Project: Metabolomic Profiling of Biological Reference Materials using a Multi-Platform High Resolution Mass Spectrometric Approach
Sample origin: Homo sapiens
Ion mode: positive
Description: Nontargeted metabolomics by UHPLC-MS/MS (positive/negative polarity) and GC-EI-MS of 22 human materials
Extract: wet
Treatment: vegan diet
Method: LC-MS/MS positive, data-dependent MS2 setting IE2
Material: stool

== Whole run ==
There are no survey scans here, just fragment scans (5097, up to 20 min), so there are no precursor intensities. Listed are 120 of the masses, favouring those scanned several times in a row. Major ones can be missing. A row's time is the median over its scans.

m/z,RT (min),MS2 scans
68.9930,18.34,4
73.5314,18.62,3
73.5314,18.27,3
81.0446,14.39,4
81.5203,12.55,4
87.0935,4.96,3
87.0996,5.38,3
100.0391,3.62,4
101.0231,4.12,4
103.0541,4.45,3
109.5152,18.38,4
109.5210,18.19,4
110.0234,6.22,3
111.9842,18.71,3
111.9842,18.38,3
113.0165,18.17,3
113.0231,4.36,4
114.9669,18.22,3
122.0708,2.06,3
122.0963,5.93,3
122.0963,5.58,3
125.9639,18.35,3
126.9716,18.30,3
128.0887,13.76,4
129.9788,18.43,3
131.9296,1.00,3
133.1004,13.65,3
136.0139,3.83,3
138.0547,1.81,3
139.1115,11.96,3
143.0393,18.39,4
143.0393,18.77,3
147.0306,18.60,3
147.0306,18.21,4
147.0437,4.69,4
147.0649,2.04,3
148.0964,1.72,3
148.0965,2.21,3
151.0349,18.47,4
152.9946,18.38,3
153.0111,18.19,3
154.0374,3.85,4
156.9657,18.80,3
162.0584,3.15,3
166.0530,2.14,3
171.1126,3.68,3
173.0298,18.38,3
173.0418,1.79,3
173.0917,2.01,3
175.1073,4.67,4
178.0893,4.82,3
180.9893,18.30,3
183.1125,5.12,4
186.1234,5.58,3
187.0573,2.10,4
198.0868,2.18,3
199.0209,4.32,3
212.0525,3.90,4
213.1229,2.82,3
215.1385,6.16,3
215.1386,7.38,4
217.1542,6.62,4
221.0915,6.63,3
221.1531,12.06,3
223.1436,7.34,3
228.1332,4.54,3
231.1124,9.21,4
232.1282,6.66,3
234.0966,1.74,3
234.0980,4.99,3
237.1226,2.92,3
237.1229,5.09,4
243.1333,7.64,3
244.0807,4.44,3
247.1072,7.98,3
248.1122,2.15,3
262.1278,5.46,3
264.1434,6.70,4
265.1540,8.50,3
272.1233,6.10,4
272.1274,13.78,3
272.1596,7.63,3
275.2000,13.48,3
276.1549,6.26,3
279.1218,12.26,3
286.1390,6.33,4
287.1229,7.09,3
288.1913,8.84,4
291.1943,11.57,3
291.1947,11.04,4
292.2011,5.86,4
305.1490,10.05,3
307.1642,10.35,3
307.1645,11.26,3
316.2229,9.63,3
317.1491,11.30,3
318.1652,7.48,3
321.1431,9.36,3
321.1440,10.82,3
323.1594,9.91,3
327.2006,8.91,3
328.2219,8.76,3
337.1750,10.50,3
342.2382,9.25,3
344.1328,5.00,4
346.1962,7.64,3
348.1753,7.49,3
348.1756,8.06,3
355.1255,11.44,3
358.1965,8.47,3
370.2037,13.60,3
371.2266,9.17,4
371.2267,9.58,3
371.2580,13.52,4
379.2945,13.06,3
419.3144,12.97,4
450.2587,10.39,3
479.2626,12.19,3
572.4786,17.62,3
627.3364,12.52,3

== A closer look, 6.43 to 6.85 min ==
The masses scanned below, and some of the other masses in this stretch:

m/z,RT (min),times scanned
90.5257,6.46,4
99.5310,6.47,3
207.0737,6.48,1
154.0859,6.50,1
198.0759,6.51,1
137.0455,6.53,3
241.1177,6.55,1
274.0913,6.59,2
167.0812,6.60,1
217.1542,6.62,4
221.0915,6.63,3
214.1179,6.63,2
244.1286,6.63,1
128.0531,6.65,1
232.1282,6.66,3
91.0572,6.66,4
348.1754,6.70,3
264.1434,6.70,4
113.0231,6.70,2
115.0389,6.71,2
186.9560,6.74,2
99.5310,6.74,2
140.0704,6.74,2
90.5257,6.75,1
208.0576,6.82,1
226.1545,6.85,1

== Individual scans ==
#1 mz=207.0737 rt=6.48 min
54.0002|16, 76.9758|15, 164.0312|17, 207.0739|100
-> Ion formula probably C8H12N2NaO3+.

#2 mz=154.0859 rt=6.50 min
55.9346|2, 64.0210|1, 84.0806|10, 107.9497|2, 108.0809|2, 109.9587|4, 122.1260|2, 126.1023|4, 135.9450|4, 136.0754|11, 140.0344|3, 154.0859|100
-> C8H12NO2+; most likely C8H11NO2 as [M+H]+. No structure assigned.
Peak formulas, by exact mass:
- 84.0806: C5H10N+ (C3H2O2 lost)
- 108.0809: C7H10N+ (CH2O2 lost)
- 136.0754: C8H10NO+ (H2O lost)
- 154.0859: C8H12NO2+ precursor
Candidates for C8H11NO2 [M+H]+, with the chance of each:
- 4-Deoxypyridoxine, Cc1ncc(CO)c(C)c1O 0.35
- something else 0.65

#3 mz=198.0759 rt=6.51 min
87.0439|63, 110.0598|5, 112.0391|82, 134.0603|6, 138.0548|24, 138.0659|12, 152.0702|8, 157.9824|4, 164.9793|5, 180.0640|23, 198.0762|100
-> C9H12NO4+; most likely C9H11NO4 as [M+H]+. No structure assigned.
Peak formulas, by exact mass:
- 87.0439: C4H7O2+ (C5H5NO2 lost)
- 110.0598: C6H8NO+ (C3H4O3 lost)
- 112.0391: C5H6NO2+ (C4H6O2 lost)
- 134.0603: C8H8NO+ (CH2O2 + H2O lost)
- 138.0548: C7H8NO2+ (C2H4O2 lost)
- 152.0702: C8H10NO2+ (CH2O2 lost)
- 198.0762: C9H12NO4+ precursor

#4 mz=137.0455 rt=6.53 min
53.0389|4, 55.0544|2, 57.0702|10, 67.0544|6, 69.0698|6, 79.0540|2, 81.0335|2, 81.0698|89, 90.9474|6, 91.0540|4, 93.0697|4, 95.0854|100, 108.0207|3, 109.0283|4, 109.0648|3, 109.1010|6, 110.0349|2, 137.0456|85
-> C5H5N4O+; most likely C5H4N4O as [M+H]+. No structure assigned. Much of the strong signal is not assigned to this ion.

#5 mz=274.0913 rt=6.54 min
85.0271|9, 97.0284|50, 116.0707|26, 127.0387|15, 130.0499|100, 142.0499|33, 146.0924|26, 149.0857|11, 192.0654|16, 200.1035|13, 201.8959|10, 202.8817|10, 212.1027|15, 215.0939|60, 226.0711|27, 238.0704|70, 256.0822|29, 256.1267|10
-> Ion formula probably C11H16NO7+.
Peak formulas, by exact mass:
- 97.0284: C5H5O2+ (C6H11NO5 lost)
- 116.0707: C5H10NO2+ (C6H6O5 lost)
- 127.0387: C6H7O3+ (C5H9NO4 lost)
- 130.0499: C5H8NO3+ (C6H8O4 lost)
- 142.0499: C6H8NO3+ (C5H8O4 lost)
- 192.0654: C10H10NO3+
- 226.0711: C10H12NO5+ (CH4O2 lost)
- 238.0704: C11H12NO5+ (2 H2O lost)
- 256.0822: C11H14NO6+ (H2O lost)

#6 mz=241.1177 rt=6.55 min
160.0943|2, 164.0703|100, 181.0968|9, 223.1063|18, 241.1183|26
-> The ion is C11H17N2O4+.
Peak formulas, by exact mass:
- 164.0703: C9H10NO2+ (C2H7NO2 lost)
- 181.0968: C9H13N2O2+ (C2H4O2 lost)
- 241.1183: C11H17N2O4+ precursor

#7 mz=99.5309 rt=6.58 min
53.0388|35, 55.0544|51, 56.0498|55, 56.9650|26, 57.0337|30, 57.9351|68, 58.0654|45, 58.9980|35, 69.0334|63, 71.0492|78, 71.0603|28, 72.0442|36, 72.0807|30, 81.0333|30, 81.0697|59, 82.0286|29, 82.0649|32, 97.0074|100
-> No confident formula. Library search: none.

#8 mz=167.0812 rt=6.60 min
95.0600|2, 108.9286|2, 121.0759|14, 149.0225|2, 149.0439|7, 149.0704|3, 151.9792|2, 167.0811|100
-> C8H11N2O2+; most likely C8H10N2O2 as [M+H]+. No structure assigned.
Peak formulas, by exact mass:
- 95.0600: C5H7N2+ (C3H4O2 lost)
- 121.0759: C7H9N2+ (CH2O2 lost)
- 149.0704: C8H9N2O+ (H2O lost)
- 167.0811: C8H11N2O2+ precursor
Candidates for C8H10N2O2 [M+H]+, with the chance of each:
- 4,5,6,7-tetrahydro-3H-benzimidazole-5-carboxylic acid, O=C(O)C1CCc2nc[nH]c2C1 0.13
- something else 0.87

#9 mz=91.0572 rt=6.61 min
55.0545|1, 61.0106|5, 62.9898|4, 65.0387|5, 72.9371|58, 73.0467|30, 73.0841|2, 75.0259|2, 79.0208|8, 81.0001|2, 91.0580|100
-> Mass differences fit H2O to 73.0467. No confident formula. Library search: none.

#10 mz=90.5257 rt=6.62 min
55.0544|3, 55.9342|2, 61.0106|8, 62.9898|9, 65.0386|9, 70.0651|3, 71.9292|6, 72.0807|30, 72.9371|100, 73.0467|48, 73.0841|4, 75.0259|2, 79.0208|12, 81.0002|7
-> No confident formula. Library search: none.

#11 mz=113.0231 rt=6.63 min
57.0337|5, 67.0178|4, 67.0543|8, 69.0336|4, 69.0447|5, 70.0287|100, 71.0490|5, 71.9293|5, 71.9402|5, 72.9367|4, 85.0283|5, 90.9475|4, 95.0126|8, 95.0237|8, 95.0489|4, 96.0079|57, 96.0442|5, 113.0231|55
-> The ion is C5H5O3+. This scan alone may not settle the call.

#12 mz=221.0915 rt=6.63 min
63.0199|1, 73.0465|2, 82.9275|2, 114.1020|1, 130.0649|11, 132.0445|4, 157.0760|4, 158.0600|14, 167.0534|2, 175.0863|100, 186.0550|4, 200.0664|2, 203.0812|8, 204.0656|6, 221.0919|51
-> C11H13N2O3+; most likely C11H12N2O3 as [M+H]+. No structure assigned. Class: Indoles and derivatives.
Peak formulas, by exact mass:
- 130.0649: C9H8N+ (C2H5NO3 lost)
- 132.0445: C8H6NO+ (C3H7NO2 lost)
- 157.0760: C10H9N2+ (CH2O2 + H2O lost)
- 158.0600: C10H8NO+ (CH5NO2 lost)
- 175.0863: C10H11N2O+ (CH2O2 lost)
- 203.0812: C11H11N2O2+ (H2O lost)
- 204.0656: C11H10NO3+ (NH3 lost)
- 221.0919: C11H13N2O3+ precursor
Candidates for C11H12N2O3 [M+H]+, with the chance of each:
- Oxindolylalanine, NC(CC1C(=O)Nc2ccccc21)C(=O)O 0.59
- O=C(O)C1CC2c3ccccc3NOC2N1 0.04
- 2-(3-amino-2-oxo-3,4-dihydro-1H-quinolin-4-yl)acetic acid, NC1C(=O)Nc2ccccc2C1CC(=O)O 0.04
- O=C(O)C1CC2(O)c3ccccc3NC2N1 0.03
- something else 0.30

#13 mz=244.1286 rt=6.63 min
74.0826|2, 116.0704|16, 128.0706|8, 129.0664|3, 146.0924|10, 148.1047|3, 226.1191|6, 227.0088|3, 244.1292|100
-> C10H18N3O4+; most likely C10H17N3O4 as [M+H]+. No structure assigned.
Peak formulas, by exact mass:
- 116.0704: C5H10NO2+ (C5H8N2O2 lost)
- 128.0706: C6H10NO2+ (C4H8N2O2 lost)
- 129.0664: C5H9N2O2+ (C5H9NO2 lost)
- 146.0924: C5H12N3O2+ (C5H6O2 lost)
- 226.1191: C10H16N3O3+ (H2O lost)
- 244.1292: C10H18N3O4+ precursor

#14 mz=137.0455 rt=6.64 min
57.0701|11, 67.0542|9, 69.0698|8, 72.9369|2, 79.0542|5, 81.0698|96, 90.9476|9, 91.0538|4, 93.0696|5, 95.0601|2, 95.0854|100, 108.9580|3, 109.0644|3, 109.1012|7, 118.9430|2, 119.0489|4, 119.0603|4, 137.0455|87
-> C5H5N4O+; most likely C5H4N4O as [M+H]+. No structure assigned. Much of the strong signal is not assigned to this ion.

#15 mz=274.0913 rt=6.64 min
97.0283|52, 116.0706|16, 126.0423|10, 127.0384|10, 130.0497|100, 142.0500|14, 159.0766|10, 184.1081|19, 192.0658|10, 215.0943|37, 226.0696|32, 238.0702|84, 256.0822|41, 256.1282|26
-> Ion formula probably C11H16NO7+.
Peak formulas, by exact mass:
- 97.0283: C5H5O2+ (C6H11NO5 lost)
- 116.0706: C5H10NO2+ (C6H6O5 lost)
- 127.0384: C6H7O3+ (C5H9NO4 lost)
- 130.0497: C5H8NO3+ (C6H8O4 lost)
- 142.0500: C6H8NO3+ (C5H8O4 lost)
- 192.0658: C10H10NO3+
- 238.0702: C11H12NO5+ (2 H2O lost)

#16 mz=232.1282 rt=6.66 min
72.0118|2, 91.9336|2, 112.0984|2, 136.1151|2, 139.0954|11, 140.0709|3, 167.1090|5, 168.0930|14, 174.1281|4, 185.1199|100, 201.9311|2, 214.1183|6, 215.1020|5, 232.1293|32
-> Ion formula probably C9H18N3O4+. Another ion of the same compound would help confirm this. Much of the strong signal is not assigned to this ion.

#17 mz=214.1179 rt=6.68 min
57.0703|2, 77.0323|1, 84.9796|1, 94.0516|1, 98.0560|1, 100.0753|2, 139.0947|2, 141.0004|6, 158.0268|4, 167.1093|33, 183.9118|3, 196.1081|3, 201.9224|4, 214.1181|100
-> Ion formula probably C9H16N3O3+. This scan alone may not settle the call.

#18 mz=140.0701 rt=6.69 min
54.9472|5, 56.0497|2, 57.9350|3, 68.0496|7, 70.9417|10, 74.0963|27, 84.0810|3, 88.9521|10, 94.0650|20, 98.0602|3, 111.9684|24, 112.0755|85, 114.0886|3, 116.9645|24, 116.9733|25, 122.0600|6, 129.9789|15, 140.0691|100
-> The ion is C7H10NO2+.

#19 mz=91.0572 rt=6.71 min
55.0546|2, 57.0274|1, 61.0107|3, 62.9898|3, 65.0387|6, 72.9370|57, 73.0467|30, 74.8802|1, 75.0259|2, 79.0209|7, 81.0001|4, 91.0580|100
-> Mass differences fit H2O to 73.0467. No confident formula. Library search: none.

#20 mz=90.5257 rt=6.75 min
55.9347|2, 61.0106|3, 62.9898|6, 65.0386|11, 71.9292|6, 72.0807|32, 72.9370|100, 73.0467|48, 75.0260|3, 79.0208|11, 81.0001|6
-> No confident formula. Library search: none.

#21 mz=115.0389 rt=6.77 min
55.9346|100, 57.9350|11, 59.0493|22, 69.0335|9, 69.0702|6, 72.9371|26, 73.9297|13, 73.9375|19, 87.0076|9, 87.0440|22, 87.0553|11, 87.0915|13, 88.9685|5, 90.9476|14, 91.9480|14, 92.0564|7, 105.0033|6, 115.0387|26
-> The ion is C5H7O3+. This scan alone may not settle the call. Much of the strong signal is not assigned to this ion.

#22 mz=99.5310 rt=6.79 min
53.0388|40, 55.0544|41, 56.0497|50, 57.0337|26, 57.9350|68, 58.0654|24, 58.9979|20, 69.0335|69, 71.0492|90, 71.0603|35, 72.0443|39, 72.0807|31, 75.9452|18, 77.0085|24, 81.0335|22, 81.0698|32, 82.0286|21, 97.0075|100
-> No confident formula. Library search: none.

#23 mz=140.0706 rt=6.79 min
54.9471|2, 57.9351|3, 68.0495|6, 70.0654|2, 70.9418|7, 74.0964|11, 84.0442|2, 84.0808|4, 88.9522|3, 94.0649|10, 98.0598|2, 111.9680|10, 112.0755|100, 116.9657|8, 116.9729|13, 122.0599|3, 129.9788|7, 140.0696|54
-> The ion is C7H10NO2+.
Peak formulas, by exact mass:
- 68.0495: C4H6N+ (C3H4O2 lost)
- 94.0649: C6H8N+ (CH2O2 lost)
- 112.0755: C6H10NO+ (CO lost)
- 140.0696: C7H10NO2+ precursor

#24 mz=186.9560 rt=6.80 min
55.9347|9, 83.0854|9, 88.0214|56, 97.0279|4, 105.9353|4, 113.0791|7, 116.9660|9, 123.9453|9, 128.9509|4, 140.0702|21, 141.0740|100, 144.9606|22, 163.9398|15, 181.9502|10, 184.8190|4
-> Reads as inorganic or metal-containing ion. This scan alone may not settle the call.

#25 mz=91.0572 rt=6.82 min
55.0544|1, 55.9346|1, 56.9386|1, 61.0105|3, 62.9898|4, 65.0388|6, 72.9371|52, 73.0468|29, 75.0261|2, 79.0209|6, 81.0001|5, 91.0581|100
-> Mass differences fit H2O to 73.0468. No confident formula. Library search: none.

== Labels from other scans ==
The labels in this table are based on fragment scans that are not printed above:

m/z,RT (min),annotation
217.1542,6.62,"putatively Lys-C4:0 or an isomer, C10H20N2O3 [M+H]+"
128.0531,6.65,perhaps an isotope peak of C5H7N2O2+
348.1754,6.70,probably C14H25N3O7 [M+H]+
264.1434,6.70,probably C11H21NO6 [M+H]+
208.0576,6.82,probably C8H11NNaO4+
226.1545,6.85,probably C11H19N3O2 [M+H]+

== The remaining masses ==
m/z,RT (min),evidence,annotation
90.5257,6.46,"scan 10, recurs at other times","unassigned (perhaps background, or a peak's tail)"
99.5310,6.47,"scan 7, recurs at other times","unassigned (perhaps background, or a peak's tail)"
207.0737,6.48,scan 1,tentatively C8H12N2NaO3+
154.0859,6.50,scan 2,probably C8H11NO2 [M+H]+
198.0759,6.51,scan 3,probably C9H11NO4 [M+H]+
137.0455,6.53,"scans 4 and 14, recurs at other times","probably C5H4N4O [M+H]+ (the spectrum may be mixed) (perhaps background, or a peak's tail)"
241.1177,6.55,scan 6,C11H17N2O4+
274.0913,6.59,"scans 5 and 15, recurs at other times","tentatively C11H16NO7+ (perhaps background, or a peak's tail)"
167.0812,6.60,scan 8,probably C8H10N2O2 [M+H]+
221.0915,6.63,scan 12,probably C11H12N2O3 [M+H]+
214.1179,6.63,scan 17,tentatively C9H16N3O3+
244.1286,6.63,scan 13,probably C10H17N3O4 [M+H]+
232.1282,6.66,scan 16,tentatively C9H18N3O4+ (the spectrum may be mixed)
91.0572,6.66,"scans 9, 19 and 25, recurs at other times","unassigned (perhaps background, or a peak's tail)"
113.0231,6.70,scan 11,probably C5H5O3+
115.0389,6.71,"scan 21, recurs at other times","probably C5H7O3+ (the spectrum may be mixed) (perhaps background, or a peak's tail)"
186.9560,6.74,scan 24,probably an inorganic or metal-containing ion
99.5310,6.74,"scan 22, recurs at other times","unassigned (perhaps background, or a peak's tail)"
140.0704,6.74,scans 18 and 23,probably C7H10NO2+
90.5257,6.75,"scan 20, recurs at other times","unassigned (perhaps background, or a peak's tail)"